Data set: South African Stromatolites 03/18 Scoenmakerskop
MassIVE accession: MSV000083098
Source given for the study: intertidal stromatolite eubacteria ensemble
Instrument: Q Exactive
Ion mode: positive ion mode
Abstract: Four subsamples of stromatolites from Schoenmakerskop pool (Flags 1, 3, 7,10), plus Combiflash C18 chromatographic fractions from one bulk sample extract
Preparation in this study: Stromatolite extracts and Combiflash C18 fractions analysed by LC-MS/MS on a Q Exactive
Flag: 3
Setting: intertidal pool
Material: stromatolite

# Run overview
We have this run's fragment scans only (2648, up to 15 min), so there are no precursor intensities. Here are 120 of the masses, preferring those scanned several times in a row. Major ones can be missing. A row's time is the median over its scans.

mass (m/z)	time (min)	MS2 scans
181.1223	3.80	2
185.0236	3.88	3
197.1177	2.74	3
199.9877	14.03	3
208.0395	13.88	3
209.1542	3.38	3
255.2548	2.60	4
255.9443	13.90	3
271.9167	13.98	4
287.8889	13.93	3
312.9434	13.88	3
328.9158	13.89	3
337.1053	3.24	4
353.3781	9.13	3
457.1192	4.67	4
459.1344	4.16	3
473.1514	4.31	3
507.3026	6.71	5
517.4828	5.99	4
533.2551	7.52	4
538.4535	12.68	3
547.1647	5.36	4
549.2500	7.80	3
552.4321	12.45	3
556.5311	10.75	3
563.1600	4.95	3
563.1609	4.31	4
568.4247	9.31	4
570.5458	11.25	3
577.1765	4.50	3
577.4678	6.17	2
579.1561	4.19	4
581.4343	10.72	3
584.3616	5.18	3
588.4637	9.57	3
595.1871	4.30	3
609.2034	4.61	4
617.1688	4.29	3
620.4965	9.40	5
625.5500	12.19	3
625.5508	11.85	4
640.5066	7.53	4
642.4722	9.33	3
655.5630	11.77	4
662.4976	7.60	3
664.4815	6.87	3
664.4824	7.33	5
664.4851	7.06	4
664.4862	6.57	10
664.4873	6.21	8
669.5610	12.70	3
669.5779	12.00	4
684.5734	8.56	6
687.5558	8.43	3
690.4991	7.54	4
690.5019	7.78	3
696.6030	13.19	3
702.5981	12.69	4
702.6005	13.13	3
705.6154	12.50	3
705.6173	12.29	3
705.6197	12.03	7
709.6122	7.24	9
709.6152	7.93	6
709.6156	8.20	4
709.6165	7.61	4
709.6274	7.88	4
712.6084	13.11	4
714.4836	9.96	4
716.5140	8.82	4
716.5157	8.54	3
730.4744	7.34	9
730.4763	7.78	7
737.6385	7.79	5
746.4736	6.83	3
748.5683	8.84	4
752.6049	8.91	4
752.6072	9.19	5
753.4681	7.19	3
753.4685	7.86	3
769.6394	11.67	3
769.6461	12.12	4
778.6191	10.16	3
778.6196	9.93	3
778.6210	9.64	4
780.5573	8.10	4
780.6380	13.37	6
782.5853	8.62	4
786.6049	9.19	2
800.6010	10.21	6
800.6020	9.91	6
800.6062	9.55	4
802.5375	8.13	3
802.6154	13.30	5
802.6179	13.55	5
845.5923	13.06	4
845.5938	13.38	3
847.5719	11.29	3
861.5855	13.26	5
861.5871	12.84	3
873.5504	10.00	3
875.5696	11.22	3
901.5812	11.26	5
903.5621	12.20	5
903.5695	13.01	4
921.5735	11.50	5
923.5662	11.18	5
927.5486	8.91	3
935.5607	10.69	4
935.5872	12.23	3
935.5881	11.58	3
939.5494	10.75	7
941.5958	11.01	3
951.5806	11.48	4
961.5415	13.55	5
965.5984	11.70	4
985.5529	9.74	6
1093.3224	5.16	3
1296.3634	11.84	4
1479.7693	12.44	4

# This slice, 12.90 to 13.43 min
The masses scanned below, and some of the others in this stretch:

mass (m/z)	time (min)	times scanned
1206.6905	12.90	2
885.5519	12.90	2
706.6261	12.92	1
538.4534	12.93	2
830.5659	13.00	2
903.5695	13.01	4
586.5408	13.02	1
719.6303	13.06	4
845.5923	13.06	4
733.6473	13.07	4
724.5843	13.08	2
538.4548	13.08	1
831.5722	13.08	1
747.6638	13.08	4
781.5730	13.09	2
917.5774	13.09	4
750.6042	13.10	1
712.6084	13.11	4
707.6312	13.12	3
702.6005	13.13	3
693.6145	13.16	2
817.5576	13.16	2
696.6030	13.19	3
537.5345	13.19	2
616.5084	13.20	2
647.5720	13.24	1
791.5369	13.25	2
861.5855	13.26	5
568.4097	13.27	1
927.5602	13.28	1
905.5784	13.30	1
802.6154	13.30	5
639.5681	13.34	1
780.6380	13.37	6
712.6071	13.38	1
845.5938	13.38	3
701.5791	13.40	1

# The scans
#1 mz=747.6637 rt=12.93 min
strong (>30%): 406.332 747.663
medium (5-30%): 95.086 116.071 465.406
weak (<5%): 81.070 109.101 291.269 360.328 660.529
Low-mass fragments fit 116.071 C5H10NO2+, 109.101 C8H13+, 95.086 C7H11+, 81.070 C6H9+. Formula: undetermined. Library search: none.

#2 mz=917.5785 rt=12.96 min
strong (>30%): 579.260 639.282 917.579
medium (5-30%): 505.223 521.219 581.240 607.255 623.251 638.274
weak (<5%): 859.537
C56H77N4O7+; most likely C56H76N4O7 as [M+H]+. No structure assigned. Likely class: Tetrapyrroles and derivatives. This scan alone may not settle the call.
Structure candidates for C56H76N4O7 [M+H]+, most likely first: C=Cc1c(C)c2cc3nc(c4c5nc(cc6[nH]c(cc1[nH]2)c(C)c6CC)C(C)=C5C(=O)OC4(OC)C(=O)OC)C(CCC(=O)OCC=C(C)CCCC(C)CCCC(C)CCCC(C)C)C3C, p=29%; C=Cc1c2[nH]c(c1C)C=C1N=C(C(=C(O)C(=O)OC)C3=NC(=CC4=NC(=C2)C(C)=C4CC)C(C)=C3C(=O)OC)C(CCC(=O)OCC=C(C)CCCC(C)CCCC(C)CCCC(C)C)C1C, p=20%; none of these, p=51%
Assigned peaks: 917.579 C56H77N4O7+ (precursor); 859.537 C53H71N4O6+ (loss of C3H6O); 639.282 C36H39N4O7+; 638.274 C36H38N4O7+•; 623.251 C35H35N4O7+; 607.255 C35H35N4O6+; 581.240 C33H33N4O6+; 579.260 C34H35N4O5+; 521.219 C31H29N4O4+

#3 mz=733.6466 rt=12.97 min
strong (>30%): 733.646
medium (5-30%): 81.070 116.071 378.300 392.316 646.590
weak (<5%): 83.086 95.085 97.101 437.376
Tentative composition C45H85N2O5+.
Assigned peaks: 733.646 C45H85N2O5+ (precursor); 437.376 C26H49N2O3+; 392.316 C24H42NO3+; 378.300 C23H40NO3+; 116.071 C5H10NO2+; 97.101 C7H13+; 95.085 C7H11+; 83.086 C6H11+; 81.070 C6H9+

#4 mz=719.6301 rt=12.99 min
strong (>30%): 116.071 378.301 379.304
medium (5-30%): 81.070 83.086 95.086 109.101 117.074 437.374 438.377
Tentative composition C44H83N2O5+.
Assigned peaks: 437.374 C26H49N2O3+; 378.301 C23H40NO3+; 116.071 C5H10NO2+; 109.101 C8H13+; 95.086 C7H11+; 83.086 C6H11+; 81.070 C6H9+

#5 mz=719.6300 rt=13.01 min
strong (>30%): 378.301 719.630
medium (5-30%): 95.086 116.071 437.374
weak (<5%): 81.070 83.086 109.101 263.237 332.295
Tentative composition C44H83N2O5+.
Assigned peaks: 719.630 C44H83N2O5+ (precursor); 437.374 C26H49N2O3+; 378.301 C23H40NO3+; 332.295 C22H38NO+; 263.237 C18H31O+; 116.071 C5H10NO2+; 109.101 C8H13+; 95.086 C7H11+; 83.086 C6H11+; 81.070 C6H9+

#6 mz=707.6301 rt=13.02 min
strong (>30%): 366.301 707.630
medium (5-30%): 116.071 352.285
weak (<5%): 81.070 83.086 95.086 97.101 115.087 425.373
Low-mass fragments fit 116.071 C5H10NO2+, 115.087 C5H11N2O+, 97.101 C7H13+, 95.086 C7H11+, 83.086 C6H11+, 81.070 C6H9+. Ranked ion formulas (unconfirmed): C43H83N2O5+, score 0.23. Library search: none.

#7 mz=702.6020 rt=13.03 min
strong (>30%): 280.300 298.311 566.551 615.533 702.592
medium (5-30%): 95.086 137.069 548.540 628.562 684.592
Mass differences fit H2O to 684.592. Low-mass fragments fit 95.086 C7H11+. Ranked ion formulas (unconfirmed): C42H81NNaO5+, score 0.32. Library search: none.

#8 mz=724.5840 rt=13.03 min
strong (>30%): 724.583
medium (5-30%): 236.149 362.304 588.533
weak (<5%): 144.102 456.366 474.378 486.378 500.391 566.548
Formula: undetermined. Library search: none.

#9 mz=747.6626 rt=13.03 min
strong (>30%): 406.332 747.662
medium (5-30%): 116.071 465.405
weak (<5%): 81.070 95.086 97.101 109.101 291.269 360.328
Low-mass fragments fit 116.071 C5H10NO2+, 109.101 C8H13+, 95.086 C7H11+, 81.070 C6H9+. Ranked ion formulas (unconfirmed): C46H87N2O5+, score 0.10. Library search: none.

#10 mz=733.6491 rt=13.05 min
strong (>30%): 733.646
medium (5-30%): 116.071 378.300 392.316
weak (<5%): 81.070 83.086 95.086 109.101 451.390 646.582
Tentative composition C45H85N2O5+.
Assigned peaks: 733.646 C45H85N2O5+ (precursor); 451.390 C27H51N2O3+; 392.316 C24H42NO3+; 378.300 C23H40NO3+; 116.071 C5H10NO2+; 109.101 C8H13+; 95.086 C7H11+; 83.086 C6H11+; 81.070 C6H9+

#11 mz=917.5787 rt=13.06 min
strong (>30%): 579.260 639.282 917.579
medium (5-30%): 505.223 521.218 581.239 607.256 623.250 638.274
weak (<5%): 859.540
C56H77N4O7+; most likely C56H76N4O7 as [M+H]+. No structure assigned. Likely class: Tetrapyrroles and derivatives. This scan alone may not settle the call.
Structure candidates for C56H76N4O7 [M+H]+, most likely first: C=Cc1c(C)c2cc3nc(c4c5nc(cc6[nH]c(cc1[nH]2)c(C)c6CC)C(C)=C5C(=O)OC4(OC)C(=O)OC)C(CCC(=O)OCC=C(C)CCCC(C)CCCC(C)CCCC(C)C)C3C, p=26%; C=Cc1c2[nH]c(c1C)C=C1N=C(C(=C(O)C(=O)OC)C3=NC(=CC4=NC(=C2)C(C)=C4CC)C(C)=C3C(=O)OC)C(CCC(=O)OCC=C(C)CCCC(C)CCCC(C)CCCC(C)C)C1C, p=17%; none of these, p=57%
Assigned peaks: 917.579 C56H77N4O7+ (precursor); 639.282 C36H39N4O7+; 638.274 C36H38N4O7+•; 623.250 C35H35N4O7+; 607.256 C35H35N4O6+; 581.239 C33H33N4O6+; 579.260 C34H35N4O5+; 521.218 C31H29N4O4+

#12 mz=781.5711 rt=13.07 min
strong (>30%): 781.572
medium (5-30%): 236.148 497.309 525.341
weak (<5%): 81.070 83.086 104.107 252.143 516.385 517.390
Low-mass fragments fit 104.107 C5H14NO+, 83.086 C6H11+, 81.070 C6H9+. Formula: undetermined. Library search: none.

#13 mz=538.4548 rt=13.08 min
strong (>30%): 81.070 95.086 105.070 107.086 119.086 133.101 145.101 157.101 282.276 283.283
Low-mass fragments fit 157.101 C12H13+, 145.101 C11H13+, 133.101 C10H13+, 119.086 C9H11+, 107.086 C8H11+, 105.070 C8H9+, 95.086 C7H11+, 81.070 C6H9+. Formula: undetermined. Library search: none.

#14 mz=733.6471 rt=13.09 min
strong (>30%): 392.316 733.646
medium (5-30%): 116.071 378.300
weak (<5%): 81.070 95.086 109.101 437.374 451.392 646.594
Tentative composition C45H85N2O5+.
Assigned peaks: 733.646 C45H85N2O5+ (precursor); 451.392 C27H51N2O3+; 437.374 C26H49N2O3+; 392.316 C24H42NO3+; 378.300 C23H40NO3+; 116.071 C5H10NO2+; 109.101 C8H13+; 95.086 C7H11+; 81.070 C6H9+

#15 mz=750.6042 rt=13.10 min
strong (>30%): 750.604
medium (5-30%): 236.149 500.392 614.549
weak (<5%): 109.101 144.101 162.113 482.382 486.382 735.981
Low-mass fragments fit 162.113 C7H16NO3+, 109.101 C8H13+. Formula: undetermined. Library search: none.

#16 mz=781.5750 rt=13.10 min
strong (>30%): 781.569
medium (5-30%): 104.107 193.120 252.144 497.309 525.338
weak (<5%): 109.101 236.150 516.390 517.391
Low-mass fragments fit 109.101 C8H13+, 104.107 C5H14NO+. Formula: undetermined. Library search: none.

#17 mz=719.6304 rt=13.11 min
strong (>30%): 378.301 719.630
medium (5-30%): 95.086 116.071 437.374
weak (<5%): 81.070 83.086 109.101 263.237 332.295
Tentative composition C44H83N2O5+.
Assigned peaks: 719.630 C44H83N2O5+ (precursor); 437.374 C26H49N2O3+; 378.301 C23H40NO3+; 332.295 C22H38NO+; 263.237 C18H31O+; 116.071 C5H10NO2+; 109.101 C8H13+; 95.086 C7H11+; 81.070 C6H9+

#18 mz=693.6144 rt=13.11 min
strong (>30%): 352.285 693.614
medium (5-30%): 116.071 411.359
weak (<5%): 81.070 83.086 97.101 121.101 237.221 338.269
C42H81N2O5+; most likely C42H80N2O5 as [M+H]+. No structure assigned. Likely class: Carboxylic acids and derivatives. This scan alone may not settle the call.
Structure candidates for C42H80N2O5 [M+H]+, most likely first: CCCCCCCCC=CCCCCCCCC(=O)OC(CCCCCCCCCC)CCCCCCCC(=O)NC(CCCN)C(=O)O, p=4%; CCCCCCCCCCCCCCCC(CC(=O)NC(CCCN)C(=O)O)OC(=O)CCCCCCCCCC1CC1CCCCCC, p=4%; CCCCCCCCCC=CCCCCCCCC(=O)OC(CCCCCCCCC)CCCCCCCC(=O)NC(CCCN)C(=O)O, p=3%; none of these, p=89%
Assigned peaks: 693.614 C42H81N2O5+ (precursor); 411.359 C24H47N2O3+; 352.285 C21H38NO3+; 338.269 C20H36NO3+; 237.221 C16H29O+; 116.071 C5H10NO2+; 97.101 C7H13+; 83.086 C6H11+; 81.070 C6H9+

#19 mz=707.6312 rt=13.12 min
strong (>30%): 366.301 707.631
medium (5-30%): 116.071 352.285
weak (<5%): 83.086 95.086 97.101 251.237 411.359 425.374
Low-mass fragments fit 116.071 C5H10NO2+, 97.101 C7H13+, 95.086 C7H11+, 83.086 C6H11+. Ranked ion formulas (unconfirmed): C43H83N2O5+, score 0.22. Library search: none.

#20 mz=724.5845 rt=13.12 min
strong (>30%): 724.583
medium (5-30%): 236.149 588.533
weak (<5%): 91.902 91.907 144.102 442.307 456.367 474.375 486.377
Formula: undetermined. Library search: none.

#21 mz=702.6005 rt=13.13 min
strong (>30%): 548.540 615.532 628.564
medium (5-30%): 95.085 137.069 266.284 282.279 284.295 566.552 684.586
Ranked ion formulas (unconfirmed): C44H80NO5+, score 0.69. Under C44H80NO5+: fragments: 628.564 C41H74NO3+, 615.532 C40H71O4+, 566.552 C36H72NO3+, 548.540 C36H70NO2+, 284.295 C18H38NO+, 282.279 C18H36NO+, 266.284 C18H36N+, 95.085 C7H11+. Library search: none.

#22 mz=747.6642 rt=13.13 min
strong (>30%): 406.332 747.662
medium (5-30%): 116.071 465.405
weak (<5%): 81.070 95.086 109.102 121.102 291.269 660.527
Low-mass fragments fit 121.102 C9H13+, 116.071 C5H10NO2+, 109.102 C8H13+, 95.086 C7H11+, 81.070 C6H9+. Formula: undetermined. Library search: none.

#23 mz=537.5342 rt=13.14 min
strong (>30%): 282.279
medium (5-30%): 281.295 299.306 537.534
Likely N-[2-(hexadecanoylamino)ethyl]hexadecanamide, CCCCCCCCCCCCCCCC(=O)NCCNC(=O)CCCCCCCCCCCCCCC or a close isomer (C34H68N2O2, [M+H]+). Likely class: Fatty Acyls.
Assigned peaks: 537.534 C34H69N2O2+ (precursor); 299.306 C18H39N2O+; 282.279 C18H36NO+; 281.295 C18H37N2+

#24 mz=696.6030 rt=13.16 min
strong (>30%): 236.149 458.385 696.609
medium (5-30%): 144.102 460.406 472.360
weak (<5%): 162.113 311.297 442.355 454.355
Low-mass fragments fit 162.113 C7H16NO3+. Formula: undetermined. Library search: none.

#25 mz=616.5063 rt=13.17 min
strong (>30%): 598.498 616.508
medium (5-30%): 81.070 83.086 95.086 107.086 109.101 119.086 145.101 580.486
Mass differences fit H2O to 598.498, 2 H2O to 580.486. Low-mass fragments fit 145.101 C11H13+, 119.086 C9H11+, 109.101 C8H13+, 107.086 C8H11+, 95.086 C7H11+, 83.086 C6H11+, 81.070 C6H9+. Ranked ion formulas (unconfirmed): C42H66NO2+, score 0.45. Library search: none.

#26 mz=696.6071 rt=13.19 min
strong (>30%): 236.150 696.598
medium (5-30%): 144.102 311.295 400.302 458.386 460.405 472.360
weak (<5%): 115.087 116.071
Low-mass fragments fit 116.071 C5H10NO2+, 115.087 C5H11N2O+. Formula: undetermined. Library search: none.

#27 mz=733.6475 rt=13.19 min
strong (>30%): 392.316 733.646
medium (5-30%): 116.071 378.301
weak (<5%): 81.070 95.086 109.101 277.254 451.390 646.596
Tentative composition C45H85N2O5+.
Assigned peaks: 733.646 C45H85N2O5+ (precursor); 451.390 C27H51N2O3+; 392.316 C24H42NO3+; 378.301 C23H40NO3+; 277.254 C19H33O+; 116.071 C5H10NO2+; 109.101 C8H13+; 95.086 C7H11+; 81.070 C6H9+

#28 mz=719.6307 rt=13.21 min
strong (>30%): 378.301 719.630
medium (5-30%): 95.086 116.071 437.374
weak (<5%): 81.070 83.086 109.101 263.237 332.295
Tentative composition C44H83N2O5+.
Assigned peaks: 719.630 C44H83N2O5+ (precursor); 437.374 C26H49N2O3+; 378.301 C23H40NO3+; 332.295 C22H38NO+; 263.237 C18H31O+; 116.071 C5H10NO2+; 109.101 C8H13+; 95.086 C7H11+; 83.086 C6H11+; 81.070 C6H9+

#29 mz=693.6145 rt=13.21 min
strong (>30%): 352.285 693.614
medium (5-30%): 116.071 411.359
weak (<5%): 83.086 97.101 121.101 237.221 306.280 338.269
C42H81N2O5+; most likely C42H80N2O5 as [M+H]+. No structure assigned. Likely class: Carboxylic acids and derivatives. This scan alone may not settle the call.
Structure candidates for C42H80N2O5 [M+H]+, most likely first: CCCCCCCCC=CCCCCCCCC(=O)OC(CCCCCCCCCC)CCCCCCCC(=O)NC(CCCN)C(=O)O, p=12%; CCCCCCCCC=CCCCCCCCC(=O)OC(CCCCCCCCCCCCCCCC)CC(=O)NC(CCCN)C(=O)O (in silico), p=5%; CCCCCCCCCCCCCCCC(CC(=O)NC(CCCN)C(=O)O)OC(=O)CCCCCCCCCC1CC1CCCCCC, p=4%; none of these, p=79%
Assigned peaks: 693.614 C42H81N2O5+ (precursor); 411.359 C24H47N2O3+; 352.285 C21H38NO3+; 338.269 C20H36NO3+; 306.280 C20H36NO+; 237.221 C16H29O+; 121.101 C9H13+; 116.071 C5H10NO2+; 97.101 C7H13+; 83.086 C6H11+

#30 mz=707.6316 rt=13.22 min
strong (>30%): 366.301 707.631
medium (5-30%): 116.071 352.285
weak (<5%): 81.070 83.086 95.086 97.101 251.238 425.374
Low-mass fragments fit 116.071 C5H10NO2+, 97.101 C7H13+, 95.086 C7H11+, 83.086 C6H11+, 81.070 C6H9+. Ranked ion formulas (unconfirmed): C43H83N2O5+, score 0.13. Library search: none.

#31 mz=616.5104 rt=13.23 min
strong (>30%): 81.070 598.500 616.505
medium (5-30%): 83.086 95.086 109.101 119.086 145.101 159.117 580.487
Mass differences fit H2O to 598.500, 2 H2O to 580.487. Ranked ion formulas (unconfirmed): C42H66NO2+, score 0.86. Under C42H66NO2+: fragments: 598.500 C42H64NO+, 580.487 C42H62N+, 159.117 C12H15+, 145.101 C11H13+, 119.086 C9H11+, 109.101 C8H13+, 95.086 C7H11+, 83.086 C6H11+, 81.070 C6H9+. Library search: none.

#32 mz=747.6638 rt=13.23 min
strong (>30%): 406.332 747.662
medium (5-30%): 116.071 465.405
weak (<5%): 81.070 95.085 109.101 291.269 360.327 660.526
Low-mass fragments fit 116.071 C5H10NO2+, 109.101 C8H13+, 95.085 C7H11+, 81.070 C6H9+. Formula: undetermined. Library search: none.

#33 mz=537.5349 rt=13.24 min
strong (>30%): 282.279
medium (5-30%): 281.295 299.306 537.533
Likely N-[2-(hexadecanoylamino)ethyl]hexadecanamide, CCCCCCCCCCCCCCCC(=O)NCCNC(=O)CCCCCCCCCCCCCCC or a close isomer (C34H68N2O2, [M+H]+). Likely class: Fatty Acyls.
Assigned peaks: 537.533 C34H69N2O2+ (precursor); 299.306 C18H39N2O+; 282.279 C18H36NO+; 281.295 C18H37N2+

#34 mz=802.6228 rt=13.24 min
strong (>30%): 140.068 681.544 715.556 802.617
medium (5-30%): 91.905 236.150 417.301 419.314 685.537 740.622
Formula: undetermined. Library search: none.

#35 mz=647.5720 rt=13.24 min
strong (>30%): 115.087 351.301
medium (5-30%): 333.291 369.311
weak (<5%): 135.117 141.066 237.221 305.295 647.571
Tentative composition C40H75N2O4+.
Assigned peaks: 647.571 C40H75N2O4+ (precursor); 369.311 C21H41N2O3+; 351.301 C21H39N2O2+; 333.291 C21H37N2O+; 141.066 C6H9N2O2+; 115.087 C5H11N2O+

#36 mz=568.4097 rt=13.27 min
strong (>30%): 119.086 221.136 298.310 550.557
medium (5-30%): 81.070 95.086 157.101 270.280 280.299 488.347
Low-mass fragments fit 157.101 C12H13+, 119.086 C9H11+, 95.086 C7H11+, 81.070 C6H9+. Formula: undetermined. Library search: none.

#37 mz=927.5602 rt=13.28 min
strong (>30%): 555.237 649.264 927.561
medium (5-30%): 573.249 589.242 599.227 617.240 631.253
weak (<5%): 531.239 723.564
Tentative composition C55H76N4NaO7+. This ion alone may not settle the call.
Assigned peaks: 927.561 C55H76N4NaO7+ (precursor); 631.253 C35H36N4NaO6+; 617.240 C34H34N4NaO6+; 599.227 C34H32N4NaO5+

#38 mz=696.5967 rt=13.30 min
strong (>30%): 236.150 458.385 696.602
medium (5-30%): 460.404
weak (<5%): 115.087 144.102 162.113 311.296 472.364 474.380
Low-mass fragments fit 115.087 C5H11N2O+. Formula: undetermined. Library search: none.

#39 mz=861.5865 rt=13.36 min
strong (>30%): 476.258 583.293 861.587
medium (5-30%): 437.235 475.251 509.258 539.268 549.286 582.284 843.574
Tentative composition C54H77N4O5+. This scan alone may not settle the call.
Structure candidates for C54H76N4O5 [M+H]+, most likely first: CCc1c(C)c2[nH]c1=Cc1[nH]c3c(c1C)C(=O)C(C(=O)OC)C3=C1NC(=Cc3[nH]c(c(C)c3C)C=2)C(C)C1CCC(=O)OCC=C(C)CCCC(C)CCCC(C)CCCC(C)C, p=24%; C=CC1C2=NC(=C1C)C=C1N=C(C(CCC(=O)OCC=C(C)CCCC(C)CCCC(C)CCCC(C)C)C1C)C1C3N=C(C=C3C(=O)C1C(=O)OC)Cc1[nH]c(c(C)c1CC)C2, p=8%; C=Cc1c2[nH]c(c1C)C=C1NC(=C3c4[nH]c(c(C)c4C(=O)C3C(O)OC)C=c3[nH]c(cc3CC)=C2)C(CCC(=O)OCC=C(C)CCCC(C)CCCC(C)CCCC(C)C)C1C, p=3%; none of these, p=65%
Assigned peaks: 861.587 C54H77N4O5+ (precursor); 843.574 C54H75N4O4+ (loss of H2O); 583.293 C34H39N4O5+; 582.284 C34H38N4O5+•; 549.286 C34H37N4O3+; 539.268 C32H35N4O4+; 509.258 C31H33N4O3+

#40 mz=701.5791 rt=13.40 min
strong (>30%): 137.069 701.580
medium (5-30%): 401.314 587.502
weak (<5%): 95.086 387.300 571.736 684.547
C41H78N2NaO5+; most likely C41H78N2O5 as [M+Na]+. No structure assigned. Likely class: Carboxylic acids and derivatives. This ion alone may not settle the call.
Assigned peaks: 701.580 C41H78N2NaO5+ (precursor); 401.314 C23H42N2NaO2+; 387.300 C22H40N2NaO2+; 137.069 C5H10N2NaO+; 95.086 C7H11+

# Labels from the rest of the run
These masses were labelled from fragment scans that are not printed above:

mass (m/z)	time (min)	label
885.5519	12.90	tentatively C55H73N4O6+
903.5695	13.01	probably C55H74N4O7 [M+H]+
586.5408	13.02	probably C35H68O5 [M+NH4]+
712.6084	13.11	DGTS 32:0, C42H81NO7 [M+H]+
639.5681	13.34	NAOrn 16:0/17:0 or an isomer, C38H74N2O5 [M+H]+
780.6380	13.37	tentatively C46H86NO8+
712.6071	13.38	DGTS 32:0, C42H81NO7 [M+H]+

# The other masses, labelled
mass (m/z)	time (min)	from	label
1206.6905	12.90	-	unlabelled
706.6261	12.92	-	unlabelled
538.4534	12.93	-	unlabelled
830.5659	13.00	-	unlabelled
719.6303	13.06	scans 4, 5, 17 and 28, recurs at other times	tentatively C44H83N2O5+ (perhaps background, or a peak's tail)
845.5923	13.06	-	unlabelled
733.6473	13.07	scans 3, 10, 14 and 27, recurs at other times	tentatively C45H85N2O5+ (perhaps background, or a peak's tail)
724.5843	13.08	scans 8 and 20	unlabelled
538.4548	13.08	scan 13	unlabelled
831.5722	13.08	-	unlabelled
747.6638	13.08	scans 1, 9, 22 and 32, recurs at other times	unlabelled (perhaps background, or a peak's tail)
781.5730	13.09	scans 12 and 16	unlabelled
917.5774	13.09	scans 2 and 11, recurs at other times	probably C56H76N4O7 [M+H]+ (perhaps background, or a peak's tail)
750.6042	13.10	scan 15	unlabelled
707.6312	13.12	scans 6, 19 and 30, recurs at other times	unlabelled (perhaps background, or a peak's tail)
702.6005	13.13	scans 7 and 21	unlabelled
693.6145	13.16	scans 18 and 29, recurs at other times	probably C42H80N2O5 [M+H]+ (perhaps background, or a peak's tail)
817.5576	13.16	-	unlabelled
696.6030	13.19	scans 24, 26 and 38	unlabelled
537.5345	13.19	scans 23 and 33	likely N-[2-(hexadecanoylamino)ethyl]hexadecanamide or an isomer, C34H68N2O2 [M+H]+, usually a lab contaminant
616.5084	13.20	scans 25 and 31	unlabelled
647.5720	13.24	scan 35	tentatively C40H75N2O4+
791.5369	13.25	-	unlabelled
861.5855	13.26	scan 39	tentatively C54H77N4O5+
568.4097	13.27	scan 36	unlabelled
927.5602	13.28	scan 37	tentatively C55H76N4NaO7+
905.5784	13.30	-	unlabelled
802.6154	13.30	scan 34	unlabelled
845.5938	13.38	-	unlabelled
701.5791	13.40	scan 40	probably C41H78N2O5 [M+Na]+